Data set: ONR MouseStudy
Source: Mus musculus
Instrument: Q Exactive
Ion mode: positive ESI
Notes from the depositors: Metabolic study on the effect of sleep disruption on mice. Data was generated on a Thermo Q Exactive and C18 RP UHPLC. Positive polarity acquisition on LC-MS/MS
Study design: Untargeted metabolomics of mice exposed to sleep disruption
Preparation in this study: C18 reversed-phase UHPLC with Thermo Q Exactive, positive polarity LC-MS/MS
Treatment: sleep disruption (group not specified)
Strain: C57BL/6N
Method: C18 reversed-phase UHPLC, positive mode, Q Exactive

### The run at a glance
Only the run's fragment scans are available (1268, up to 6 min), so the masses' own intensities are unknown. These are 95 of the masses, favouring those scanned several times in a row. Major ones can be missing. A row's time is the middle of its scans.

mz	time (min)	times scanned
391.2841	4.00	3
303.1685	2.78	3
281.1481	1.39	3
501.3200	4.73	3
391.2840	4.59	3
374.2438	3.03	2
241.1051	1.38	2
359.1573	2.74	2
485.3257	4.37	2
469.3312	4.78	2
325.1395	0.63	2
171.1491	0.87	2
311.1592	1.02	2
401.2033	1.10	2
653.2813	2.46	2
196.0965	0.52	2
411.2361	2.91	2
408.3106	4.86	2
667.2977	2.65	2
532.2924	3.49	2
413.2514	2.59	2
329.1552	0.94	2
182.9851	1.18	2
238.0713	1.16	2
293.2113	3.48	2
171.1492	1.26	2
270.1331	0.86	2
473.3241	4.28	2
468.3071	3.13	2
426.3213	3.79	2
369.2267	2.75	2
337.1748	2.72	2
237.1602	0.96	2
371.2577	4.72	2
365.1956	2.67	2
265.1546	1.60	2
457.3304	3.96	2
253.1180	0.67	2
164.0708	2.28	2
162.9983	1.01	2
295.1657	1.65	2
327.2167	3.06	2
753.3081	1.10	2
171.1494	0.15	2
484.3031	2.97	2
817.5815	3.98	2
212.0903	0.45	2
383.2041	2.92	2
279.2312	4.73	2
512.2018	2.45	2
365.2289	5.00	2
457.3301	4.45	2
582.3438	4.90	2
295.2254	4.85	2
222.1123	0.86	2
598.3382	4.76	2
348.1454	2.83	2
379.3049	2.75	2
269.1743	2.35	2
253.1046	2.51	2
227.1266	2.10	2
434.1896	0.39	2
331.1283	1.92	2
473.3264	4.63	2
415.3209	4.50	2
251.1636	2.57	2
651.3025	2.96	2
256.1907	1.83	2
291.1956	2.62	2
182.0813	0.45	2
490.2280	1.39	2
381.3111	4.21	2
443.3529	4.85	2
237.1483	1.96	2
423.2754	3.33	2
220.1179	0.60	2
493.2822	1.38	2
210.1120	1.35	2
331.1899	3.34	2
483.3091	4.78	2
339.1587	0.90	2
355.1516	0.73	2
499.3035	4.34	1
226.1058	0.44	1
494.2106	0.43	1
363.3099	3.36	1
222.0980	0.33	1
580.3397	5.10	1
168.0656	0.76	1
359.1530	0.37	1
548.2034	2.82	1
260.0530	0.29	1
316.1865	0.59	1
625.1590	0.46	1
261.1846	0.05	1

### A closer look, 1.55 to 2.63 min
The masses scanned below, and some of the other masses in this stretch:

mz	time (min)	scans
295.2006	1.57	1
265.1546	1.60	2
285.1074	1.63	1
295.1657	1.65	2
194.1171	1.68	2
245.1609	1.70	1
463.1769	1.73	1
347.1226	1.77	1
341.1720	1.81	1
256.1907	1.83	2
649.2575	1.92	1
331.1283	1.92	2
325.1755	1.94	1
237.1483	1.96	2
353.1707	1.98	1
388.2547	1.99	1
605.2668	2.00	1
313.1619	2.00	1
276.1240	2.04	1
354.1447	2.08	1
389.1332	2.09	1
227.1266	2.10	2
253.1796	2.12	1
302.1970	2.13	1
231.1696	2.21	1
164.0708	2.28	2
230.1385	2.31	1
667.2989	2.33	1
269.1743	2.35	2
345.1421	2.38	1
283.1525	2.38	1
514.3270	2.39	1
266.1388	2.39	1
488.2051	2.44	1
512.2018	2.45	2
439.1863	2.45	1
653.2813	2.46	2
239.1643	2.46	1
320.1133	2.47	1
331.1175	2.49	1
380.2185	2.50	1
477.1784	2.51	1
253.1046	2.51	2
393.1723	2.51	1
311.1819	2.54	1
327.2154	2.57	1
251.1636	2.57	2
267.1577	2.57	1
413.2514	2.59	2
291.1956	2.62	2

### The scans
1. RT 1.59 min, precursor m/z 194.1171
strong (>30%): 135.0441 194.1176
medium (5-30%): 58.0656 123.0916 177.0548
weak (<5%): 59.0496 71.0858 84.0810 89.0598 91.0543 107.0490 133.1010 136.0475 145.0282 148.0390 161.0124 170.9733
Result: C11H16NO2+; most likely C11H15NO2 as [M+H]+. No structure assigned.
Peak formulas, by exact mass:
- 58.0656 = C3H8N+ (loss of C8H8O2)
- 59.0496 = C3H7O+ (loss of C8H9NO)
- 71.0858 = C5H11+ (loss of C6H5NO2)
- 84.0810 = C5H10N+ (loss of C6H6O2)
- 91.0543 = C7H7+ (loss of C4H9NO2)
- 107.0490 = C7H7O+ (loss of C4H9NO)
- 133.1010 = C10H13+ (loss of CH3NO2)
- 135.0441 = C8H7O2+ (loss of C3H9N)
- 194.1176 = C11H16NO2+ (precursor)

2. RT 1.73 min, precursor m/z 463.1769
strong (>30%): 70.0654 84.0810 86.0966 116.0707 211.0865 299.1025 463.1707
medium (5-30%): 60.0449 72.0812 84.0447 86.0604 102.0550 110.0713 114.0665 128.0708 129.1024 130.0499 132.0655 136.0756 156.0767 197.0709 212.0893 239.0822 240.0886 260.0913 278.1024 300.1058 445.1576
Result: Low-mass fragments fit 132.0655 C5H10NO3+, 130.0499 C5H8NO3+, 129.1024 C6H13N2O+, 128.0708 C6H10NO2+, 116.0707 C5H10NO2+, 102.0550 C4H8NO2+, 86.0966 C5H12N+, 86.0604 C4H8NO+, 84.0810 C5H10N+, 84.0447 C4H6NO+, 72.0812 C4H10N+, 70.0654 C4H8N+, 60.0449 C2H6NO+. Possible markers: 86.0966 (leucine or isoleucine immonium), 84.0810 (lysine or pipecolate immonium), 84.0447 (glutamate or glutamine fragment).

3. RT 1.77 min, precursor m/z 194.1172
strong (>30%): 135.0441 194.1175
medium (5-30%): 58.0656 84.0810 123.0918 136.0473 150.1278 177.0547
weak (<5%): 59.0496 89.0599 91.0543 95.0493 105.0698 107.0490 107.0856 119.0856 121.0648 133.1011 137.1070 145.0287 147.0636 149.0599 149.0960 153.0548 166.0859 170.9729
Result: C11H16NO2+; most likely C11H15NO2 as [M+H]+. No structure assigned.
Peak formulas, by exact mass:
- 58.0656 = C3H8N+ (loss of C8H8O2)
- 59.0496 = C3H7O+ (loss of C8H9NO)
- 84.0810 = C5H10N+ (loss of C6H6O2)
- 91.0543 = C7H7+ (loss of C4H9NO2)
- 95.0493 = C6H7O+ (loss of C5H9NO)
- 105.0698 = C8H9+ (loss of C3H7NO2)
- 107.0490 = C7H7O+ (loss of C4H9NO)
- 107.0856 = C8H11+ (loss of C3H5NO2)
- 119.0856 = C9H11+ (loss of C2H5NO2)
- 121.0648 = C8H9O+ (loss of C3H7NO)
- 133.1011 = C10H13+ (loss of CH3NO2)
- 135.0441 = C8H7O2+ (loss of C3H9N)
- 149.0599 = C9H9O2+ (loss of C2H7N)
- 149.0960 = C10H13O+ (loss of CH3NO)
- 150.1278 = C10H16N+ (loss of CO2)
- 166.0859 = C9H12NO2+ (loss of C2H4)
- 194.1175 = C11H16NO2+ (precursor)

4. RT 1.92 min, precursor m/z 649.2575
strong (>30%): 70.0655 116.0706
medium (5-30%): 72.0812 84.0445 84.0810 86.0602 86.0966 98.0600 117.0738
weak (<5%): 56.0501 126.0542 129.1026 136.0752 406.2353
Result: Low-mass fragments fit 116.0706 C5H10NO2+, 86.0966 C5H12N+, 86.0602 C4H8NO+, 84.0810 C5H10N+, 84.0445 C4H6NO+, 72.0812 C4H10N+, 70.0655 C4H8N+. Possible markers: 86.0966 (leucine or isoleucine immonium), 84.0810 (lysine or pipecolate immonium), 70.0655 (proline immonium). Candidate ion formulas, none certain: C29H42N2NaO13+, score 0.17.

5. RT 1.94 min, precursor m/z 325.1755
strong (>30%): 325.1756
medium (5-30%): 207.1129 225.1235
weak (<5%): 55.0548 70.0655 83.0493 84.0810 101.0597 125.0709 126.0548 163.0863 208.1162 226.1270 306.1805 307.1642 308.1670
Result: Ion formula C16H25N2O5+; adduct and structure open. A better scan would help confirm this.
Peak formulas, by exact mass:
- 55.0548 = C4H7+
- 70.0655 = C4H8N+
- 83.0493 = C5H7O+
- 84.0810 = C5H10N+
- 101.0597 = C5H9O2+
- 125.0709 = C6H9N2O+
- 126.0548 = C6H8NO2+ (loss of C10H17NO3)
- 163.0863 = C9H11N2O+ (loss of C7H14O4)
- 207.1129 = C11H15N2O2+ (loss of C5H10O3)
- 225.1235 = C11H17N2O3+ (loss of C5H8O2)
- 307.1642 = C16H23N2O4+ (loss of H2O)
- 325.1756 = C16H25N2O5+ (precursor)

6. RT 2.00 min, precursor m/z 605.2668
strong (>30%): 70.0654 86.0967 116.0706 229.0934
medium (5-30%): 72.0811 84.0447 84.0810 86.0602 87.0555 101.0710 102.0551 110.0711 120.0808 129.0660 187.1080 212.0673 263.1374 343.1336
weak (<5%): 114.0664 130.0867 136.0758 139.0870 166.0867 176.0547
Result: C26H37N8O9+; most likely C26H36N8O9 as [M+H]+. No structure assigned. Likely class: Polypeptides.
Possible structures for C26H36N8O9 [M+H]+ (probability):
- NC(=O)CC(N)C(=O)NC(CC(N)=O)C(=O)NC(CC(N)=O)C(=O)N1CCCC1C(=O)NC(Cc1ccccc1)C(=O)O (in silico) 22%
- none of these 78%
Peak formulas, by exact mass:
- 70.0654 = C4H8N+
- 72.0811 = C4H10N+
- 84.0447 = C4H6NO+
- 84.0810 = C5H10N+
- 86.0602 = C4H8NO+
- 86.0967 = C5H12N+
- 87.0555 = C3H7N2O+
- 101.0710 = C4H9N2O+
- 102.0551 = C4H8NO2+
- 110.0711 = C5H8N3+
- 114.0664 = C4H8N3O+
- 116.0706 = C5H10NO2+
- 120.0808 = C8H10N+
- 129.0660 = C5H9N2O2+
- 130.0867 = C6H12NO2+
- 136.0758 = C8H10NO+
- 139.0870 = C7H11N2O+
- 166.0867 = C9H12NO2+
- 176.0547 = C6H10NO5+
- 187.1080 = C8H15N2O3+
- 263.1374 = C10H15N8O+

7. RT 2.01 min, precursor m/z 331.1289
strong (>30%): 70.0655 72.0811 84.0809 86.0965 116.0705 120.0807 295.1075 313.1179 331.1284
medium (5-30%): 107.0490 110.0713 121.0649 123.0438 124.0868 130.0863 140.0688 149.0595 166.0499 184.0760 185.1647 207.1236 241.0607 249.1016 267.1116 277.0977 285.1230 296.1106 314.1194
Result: Precursor loses H2O to 313.1179, 2 H2O to 295.1075, CH2O2 to 285.1230, 3 H2O to 277.0977. Low-mass fragments fit 130.0863 C6H12NO2+, 124.0868 C6H10N3+, 121.0649 C8H9O+, 120.0807 C8H10N+, 116.0705 C5H10NO2+, 86.0965 C5H12N+, 84.0809 C5H10N+, 72.0811 C4H10N+, 70.0655 C4H8N+. Possible markers: 120.0807 (phenylalanine immonium), 84.0809 (lysine or pipecolate immonium), 70.0655 (proline immonium). Candidate ion formulas, none certain: C12H24N2NaO5S+, score 0.14.

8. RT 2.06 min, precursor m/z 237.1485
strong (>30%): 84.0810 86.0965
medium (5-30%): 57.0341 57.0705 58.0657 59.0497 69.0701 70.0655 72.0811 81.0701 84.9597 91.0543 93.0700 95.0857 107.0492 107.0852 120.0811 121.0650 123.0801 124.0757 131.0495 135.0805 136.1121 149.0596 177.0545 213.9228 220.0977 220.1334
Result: Low-mass fragments fit 135.0805 C9H11O+, 121.0650 C8H9O+, 107.0852 C8H11+, 107.0492 C7H7O+, 95.0857 C7H11+, 93.0700 C7H9+, 91.0543 C7H7+, 86.0965 C5H12N+, 84.0810 C5H10N+, 81.0701 C6H9+, 72.0811 C4H10N+, 70.0655 C4H8N+, 69.0701 C5H9+, 59.0497 C3H7O+, 58.0657 C3H8N+, 57.0705 C4H9+, 57.0341 C3H5O+. Possible markers: 86.0965 (leucine or isoleucine immonium), 84.0810 (lysine or pipecolate immonium), 70.0655 (proline immonium).

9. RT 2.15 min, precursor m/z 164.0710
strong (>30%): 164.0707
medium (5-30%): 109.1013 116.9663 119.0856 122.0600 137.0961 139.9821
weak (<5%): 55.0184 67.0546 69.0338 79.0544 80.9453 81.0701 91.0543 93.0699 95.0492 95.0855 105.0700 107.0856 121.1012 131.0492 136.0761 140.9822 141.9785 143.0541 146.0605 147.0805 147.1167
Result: C9H10NO2+; most likely C9H9NO2 as [M+H]+. No structure assigned.

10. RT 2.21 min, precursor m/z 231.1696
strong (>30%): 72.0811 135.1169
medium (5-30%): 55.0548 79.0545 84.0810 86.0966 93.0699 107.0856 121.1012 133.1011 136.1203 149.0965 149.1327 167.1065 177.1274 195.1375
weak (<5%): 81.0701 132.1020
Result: C11H23N2O3+; most likely C11H22N2O3 as [M+H]+. No structure assigned. Likely class: Carboxylic acids and derivatives.
Peak formulas, by exact mass:
- 55.0548 = C4H7+ (loss of C7H16N2O3)
- 72.0811 = C4H10N+ (loss of C7H13NO3)
- 79.0545 = C6H7+
- 81.0701 = C6H9+ (loss of C5H14N2O3)
- 84.0810 = C5H10N+ (loss of C6H13NO3)
- 86.0966 = C5H12N+ (loss of C6H11NO3)
- 93.0699 = C7H9+
- 107.0856 = C8H11+
- 121.1012 = C9H13+
- 132.1020 = C6H14NO2+ (loss of C5H9NO)
- 133.1011 = C10H13+
- 135.1169 = C10H15+
- 149.0965 = C10H13O+
- 167.1065 = C10H15O2+

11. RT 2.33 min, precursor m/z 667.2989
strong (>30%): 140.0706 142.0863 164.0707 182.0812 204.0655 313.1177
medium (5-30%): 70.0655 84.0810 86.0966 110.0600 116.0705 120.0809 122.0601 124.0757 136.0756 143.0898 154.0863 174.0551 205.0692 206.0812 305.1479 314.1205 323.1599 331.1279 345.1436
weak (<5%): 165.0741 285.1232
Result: Best ion formula, uncertain: C34H43N4O10+.
Peak formulas, by exact mass:
- 70.0655 = C4H8N+
- 84.0810 = C5H10N+
- 86.0966 = C5H12N+
- 110.0600 = C6H8NO+
- 116.0705 = C5H10NO2+
- 120.0809 = C8H10N+
- 122.0601 = C7H8NO+
- 124.0757 = C7H10NO+
- 136.0756 = C8H10NO+
- 140.0706 = C7H10NO2+
- 142.0863 = C7H12NO2+
- 154.0863 = C8H12NO2+
- 164.0707 = C9H10NO2+
- 174.0551 = C10H8NO2+
- 182.0812 = C9H12NO3+
- 204.0655 = C11H10NO3+
- 206.0812 = C11H12NO3+
- 285.1232 = C16H17N2O3+
- 305.1479 = C16H21N2O4+
- 313.1177 = C17H17N2O4+
- 323.1599 = C16H23N2O5+
- 331.1279 = C17H19N2O5+
- 345.1436 = C18H21N2O5+

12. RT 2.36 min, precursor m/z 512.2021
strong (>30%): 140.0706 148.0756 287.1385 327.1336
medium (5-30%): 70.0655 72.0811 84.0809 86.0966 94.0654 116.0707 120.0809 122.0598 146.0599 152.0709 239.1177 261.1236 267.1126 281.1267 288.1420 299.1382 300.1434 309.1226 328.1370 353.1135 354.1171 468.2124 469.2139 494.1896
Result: Best ion formula, uncertain: C26H30N3O8+.
Peak formulas, by exact mass:
- 70.0655 = C4H8N+
- 72.0811 = C4H10N+
- 84.0809 = C5H10N+
- 86.0966 = C5H12N+
- 94.0654 = C6H8N+
- 116.0707 = C5H10NO2+
- 120.0809 = C8H10N+
- 122.0598 = C7H8NO+
- 140.0706 = C7H10NO2+
- 146.0599 = C9H8NO+
- 148.0756 = C9H10NO+
- 152.0709 = C8H10NO2+
- 239.1177 = C15H15N2O+
- 261.1236 = C14H17N2O3+
- 267.1126 = C16H15N2O2+
- 287.1385 = C16H19N2O3+
- 299.1382 = C17H19N2O3+
- 309.1226 = C18H17N2O3+
- 327.1336 = C18H19N2O4+ (loss of C8H11NO4)
- 353.1135 = C19H17N2O5+ (loss of C7H13NO3)
- 468.2124 = C25H30N3O6+ (loss of CO2)
- 494.1896 = C26H28N3O7+ (loss of H2O)

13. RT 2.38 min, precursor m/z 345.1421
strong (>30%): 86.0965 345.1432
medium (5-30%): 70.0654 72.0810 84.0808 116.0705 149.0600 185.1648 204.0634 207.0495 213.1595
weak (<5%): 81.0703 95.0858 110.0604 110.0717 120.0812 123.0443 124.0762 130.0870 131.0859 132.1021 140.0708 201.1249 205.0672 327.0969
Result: Best ion formula, uncertain: C18H21N2O5+. Another ion of the same compound would help confirm this.
Peak formulas, by exact mass:
- 70.0654 = C4H8N+
- 72.0810 = C4H10N+
- 81.0703 = C6H9+
- 84.0808 = C5H10N+
- 86.0965 = C5H12N+
- 95.0858 = C7H11+
- 110.0604 = C6H8NO+
- 116.0705 = C5H10NO2+
- 120.0812 = C8H10N+
- 123.0443 = C7H7O2+
- 124.0762 = C7H10NO+
- 130.0870 = C6H12NO2+
- 131.0859 = C10H11+
- 132.1021 = C6H14NO2+
- 140.0708 = C7H10NO2+
- 149.0600 = C9H9O2+ (loss of C9H12N2O3)
- 345.1432 = C18H21N2O5+ (precursor)

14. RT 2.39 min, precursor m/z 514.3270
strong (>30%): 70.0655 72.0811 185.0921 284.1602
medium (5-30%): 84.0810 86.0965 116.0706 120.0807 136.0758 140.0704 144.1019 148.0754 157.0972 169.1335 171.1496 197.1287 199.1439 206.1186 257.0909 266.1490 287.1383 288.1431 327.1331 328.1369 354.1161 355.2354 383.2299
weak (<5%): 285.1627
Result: C24H44N5O7+; most likely C24H43N5O7 as [M+H]+. No structure assigned. Likely class: Polypeptides.
Possible structures for C24H43N5O7 [M+H]+ (probability):
- CC(C)CC(NC(=O)C(NC(=O)C(NC(=O)C1CCCN1C(=O)C(N)CO)C(C)C)C(C)C)C(=O)O (in silico) 8%
- CCC(C)C(NC(=O)C(NC(=O)C(NC(=O)C1CCCN1C(=O)C(N)CO)C(C)C)C(C)C)C(=O)O (in silico) 3%
- none of these 89%
Peak formulas, by exact mass:
- 70.0655 = C4H8N+
- 72.0811 = C4H10N+
- 84.0810 = C5H10N+
- 86.0965 = C5H12N+
- 116.0706 = C5H10NO2+
- 120.0807 = C8H10N+
- 136.0758 = C8H10NO+
- 140.0704 = C7H10NO2+
- 144.1019 = C7H14NO2+
- 148.0754 = C9H10NO+
- 157.0972 = C7H13N2O2+
- 169.1335 = C9H17N2O+
- 171.1496 = C9H19N2O+
- 185.0921 = C8H13N2O3+
- 197.1287 = C10H17N2O2+
- 199.1439 = C10H19N2O2+
- 206.1186 = C12H16NO2+
- 266.1490 = C13H20N3O3+
- 284.1602 = C13H22N3O4+
- 327.1331 = C15H21NO7+•
- 328.1369 = C13H20N4O6+•
- 383.2299 = C18H31N4O5+ (loss of C6H13NO2)

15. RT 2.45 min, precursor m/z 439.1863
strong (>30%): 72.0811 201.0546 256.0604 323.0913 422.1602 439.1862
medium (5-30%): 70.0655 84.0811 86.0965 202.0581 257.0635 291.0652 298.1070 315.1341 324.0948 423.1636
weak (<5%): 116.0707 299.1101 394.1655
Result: Best ion formula, uncertain: C24H27N2O6+.
Peak formulas, by exact mass:
- 70.0655 = C4H8N+
- 72.0811 = C4H10N+
- 84.0811 = C5H10N+
- 86.0965 = C5H12N+
- 116.0707 = C5H10NO2+
- 201.0546 = C12H9O3+
- 256.0604 = C14H10NO4+ (loss of C10H17NO2)
- 291.0652 = C18H11O4+ (loss of C6H16N2O2)
- 298.1070 = C17H16NO4+ (loss of C7H11NO2)
- 315.1341 = C17H19N2O4+ (loss of C7H8O2)
- 323.0913 = C19H15O5+ (loss of C5H12N2O)
- 394.1655 = C23H24NO5+ (loss of CH3NO)
- 422.1602 = C24H24NO6+ (loss of NH3)
- 439.1862 = C24H27N2O6+ (precursor)

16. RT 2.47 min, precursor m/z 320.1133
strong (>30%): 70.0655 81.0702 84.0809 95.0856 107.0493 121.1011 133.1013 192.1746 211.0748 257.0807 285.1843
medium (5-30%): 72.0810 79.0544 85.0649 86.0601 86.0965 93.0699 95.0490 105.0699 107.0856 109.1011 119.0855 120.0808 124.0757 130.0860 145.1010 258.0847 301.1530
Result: Ion formula C16H18NO6+; adduct and structure open.
Peak formulas, by exact mass:
- 79.0544 = C6H7+
- 81.0702 = C6H9+
- 85.0649 = C5H9O+
- 93.0699 = C7H9+
- 95.0490 = C6H7O+
- 95.0856 = C7H11+
- 105.0699 = C8H9+
- 107.0493 = C7H7O+
- 107.0856 = C8H11+
- 109.1011 = C8H13+
- 119.0855 = C9H11+
- 121.1011 = C9H13+ (loss of C7H5NO6)
- 133.1013 = C10H13+ (loss of C6H5NO6)
- 145.1010 = C11H13+ (loss of C5H5NO6)
- 211.0748 = C14H11O2+ (loss of C2H7NO4)
- 257.0807 = C15H13O4+ (loss of CH5NO2)

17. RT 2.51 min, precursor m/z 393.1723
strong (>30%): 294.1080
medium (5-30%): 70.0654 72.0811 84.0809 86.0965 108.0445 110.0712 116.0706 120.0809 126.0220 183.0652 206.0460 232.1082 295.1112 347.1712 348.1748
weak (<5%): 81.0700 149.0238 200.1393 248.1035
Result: Low-mass fragments fit 120.0809 C8H10N+, 116.0706 C5H10NO2+, 110.0712 C5H8N3+, 108.0445 C6H6NO+, 86.0965 C5H12N+, 84.0809 C5H10N+, 72.0811 C4H10N+, 70.0654 C4H8N+.

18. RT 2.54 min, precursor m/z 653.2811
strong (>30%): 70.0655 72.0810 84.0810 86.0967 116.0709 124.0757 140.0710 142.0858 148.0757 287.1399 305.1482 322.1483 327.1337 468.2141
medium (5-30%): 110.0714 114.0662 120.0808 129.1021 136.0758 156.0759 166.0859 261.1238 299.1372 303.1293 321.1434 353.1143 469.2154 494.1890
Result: Best ion formula, uncertain: C33H41N4O10+. Another ion of the same compound would help confirm this.
Peak formulas, by exact mass:
- 70.0655 = C4H8N+
- 72.0810 = C4H10N+
- 84.0810 = C5H10N+
- 86.0967 = C5H12N+
- 110.0714 = C5H8N3+
- 114.0662 = C4H8N3O+
- 116.0709 = C5H10NO2+
- 120.0808 = C8H10N+
- 124.0757 = C7H10NO+
- 129.1021 = C6H13N2O+
- 136.0758 = C8H10NO+
- 140.0710 = C7H10NO2+
- 142.0858 = C7H12NO2+
- 148.0757 = C9H10NO+
- 156.0759 = C6H10N3O2+
- 166.0859 = C9H12NO2+
- 261.1238 = C14H17N2O3+
- 287.1399 = C16H19N2O3+
- 299.1372 = C14H21NO6+•
- 305.1482 = C16H21N2O4+
- 321.1434 = C16H21N2O5+
- 327.1337 = C18H19N2O4+
- 353.1143 = C19H17N2O5+
- 468.2141 = C25H30N3O6+ (loss of C8H11NO4)
- 494.1890 = C23H30N2O10+•

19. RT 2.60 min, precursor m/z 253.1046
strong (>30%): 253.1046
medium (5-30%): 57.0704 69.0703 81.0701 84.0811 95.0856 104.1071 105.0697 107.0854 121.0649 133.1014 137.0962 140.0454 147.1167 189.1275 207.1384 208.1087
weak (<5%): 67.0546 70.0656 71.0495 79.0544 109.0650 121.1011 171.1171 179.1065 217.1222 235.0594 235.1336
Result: Low-mass fragments fit 140.0454 C5H6N3O2+, 137.0962 C9H13O+, 121.1011 C9H13+, 109.0650 C7H9O+, 107.0854 C8H11+, 104.1071 C5H14NO+, 95.0856 C7H11+, 84.0811 C5H10N+, 81.0701 C6H9+, 79.0544 C6H7+, 71.0495 C4H7O+, 70.0656 C4H8N+, 69.0703 C5H9+, 67.0546 C5H7+, 57.0704 C4H9+. Possible markers: 104.1071 (choline), 84.0811 (lysine or pipecolate immonium).

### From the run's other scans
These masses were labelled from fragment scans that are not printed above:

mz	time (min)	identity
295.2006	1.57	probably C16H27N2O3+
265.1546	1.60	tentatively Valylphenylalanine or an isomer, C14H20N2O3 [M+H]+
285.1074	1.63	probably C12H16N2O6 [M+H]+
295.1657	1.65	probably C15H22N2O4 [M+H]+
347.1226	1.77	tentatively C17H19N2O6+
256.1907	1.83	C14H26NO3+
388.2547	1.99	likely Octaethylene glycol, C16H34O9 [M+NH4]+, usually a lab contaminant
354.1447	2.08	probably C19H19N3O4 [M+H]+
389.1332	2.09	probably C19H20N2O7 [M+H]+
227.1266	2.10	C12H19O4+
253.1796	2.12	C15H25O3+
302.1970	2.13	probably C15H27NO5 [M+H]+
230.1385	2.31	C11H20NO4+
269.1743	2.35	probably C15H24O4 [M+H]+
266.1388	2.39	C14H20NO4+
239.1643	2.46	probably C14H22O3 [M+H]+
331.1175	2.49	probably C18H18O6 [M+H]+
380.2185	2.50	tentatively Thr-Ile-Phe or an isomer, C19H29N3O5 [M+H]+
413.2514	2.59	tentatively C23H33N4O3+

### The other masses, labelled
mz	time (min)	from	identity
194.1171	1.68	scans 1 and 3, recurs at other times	probably C11H15NO2 [M+H]+ (perhaps background, or a peak's tail)
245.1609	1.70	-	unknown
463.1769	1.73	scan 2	unknown
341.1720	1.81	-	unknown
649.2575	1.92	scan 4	unknown
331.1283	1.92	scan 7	unknown
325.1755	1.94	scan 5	probably C16H25N2O5+
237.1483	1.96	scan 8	unknown
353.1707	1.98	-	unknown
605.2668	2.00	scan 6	probably C26H36N8O9 [M+H]+
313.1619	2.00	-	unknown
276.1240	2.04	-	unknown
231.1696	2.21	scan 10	probably C11H22N2O3 [M+H]+
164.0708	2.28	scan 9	probably C9H9NO2 [M+H]+
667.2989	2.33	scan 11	tentatively C34H43N4O10+
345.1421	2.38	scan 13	tentatively C18H21N2O5+
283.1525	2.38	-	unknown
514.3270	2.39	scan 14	probably C24H43N5O7 [M+H]+
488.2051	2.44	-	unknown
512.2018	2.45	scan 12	tentatively C26H30N3O8+
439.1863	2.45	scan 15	tentatively C24H27N2O6+
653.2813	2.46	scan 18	tentatively C33H41N4O10+
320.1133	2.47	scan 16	C16H18NO6+
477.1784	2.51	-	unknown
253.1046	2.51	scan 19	unknown
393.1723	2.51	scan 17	unknown
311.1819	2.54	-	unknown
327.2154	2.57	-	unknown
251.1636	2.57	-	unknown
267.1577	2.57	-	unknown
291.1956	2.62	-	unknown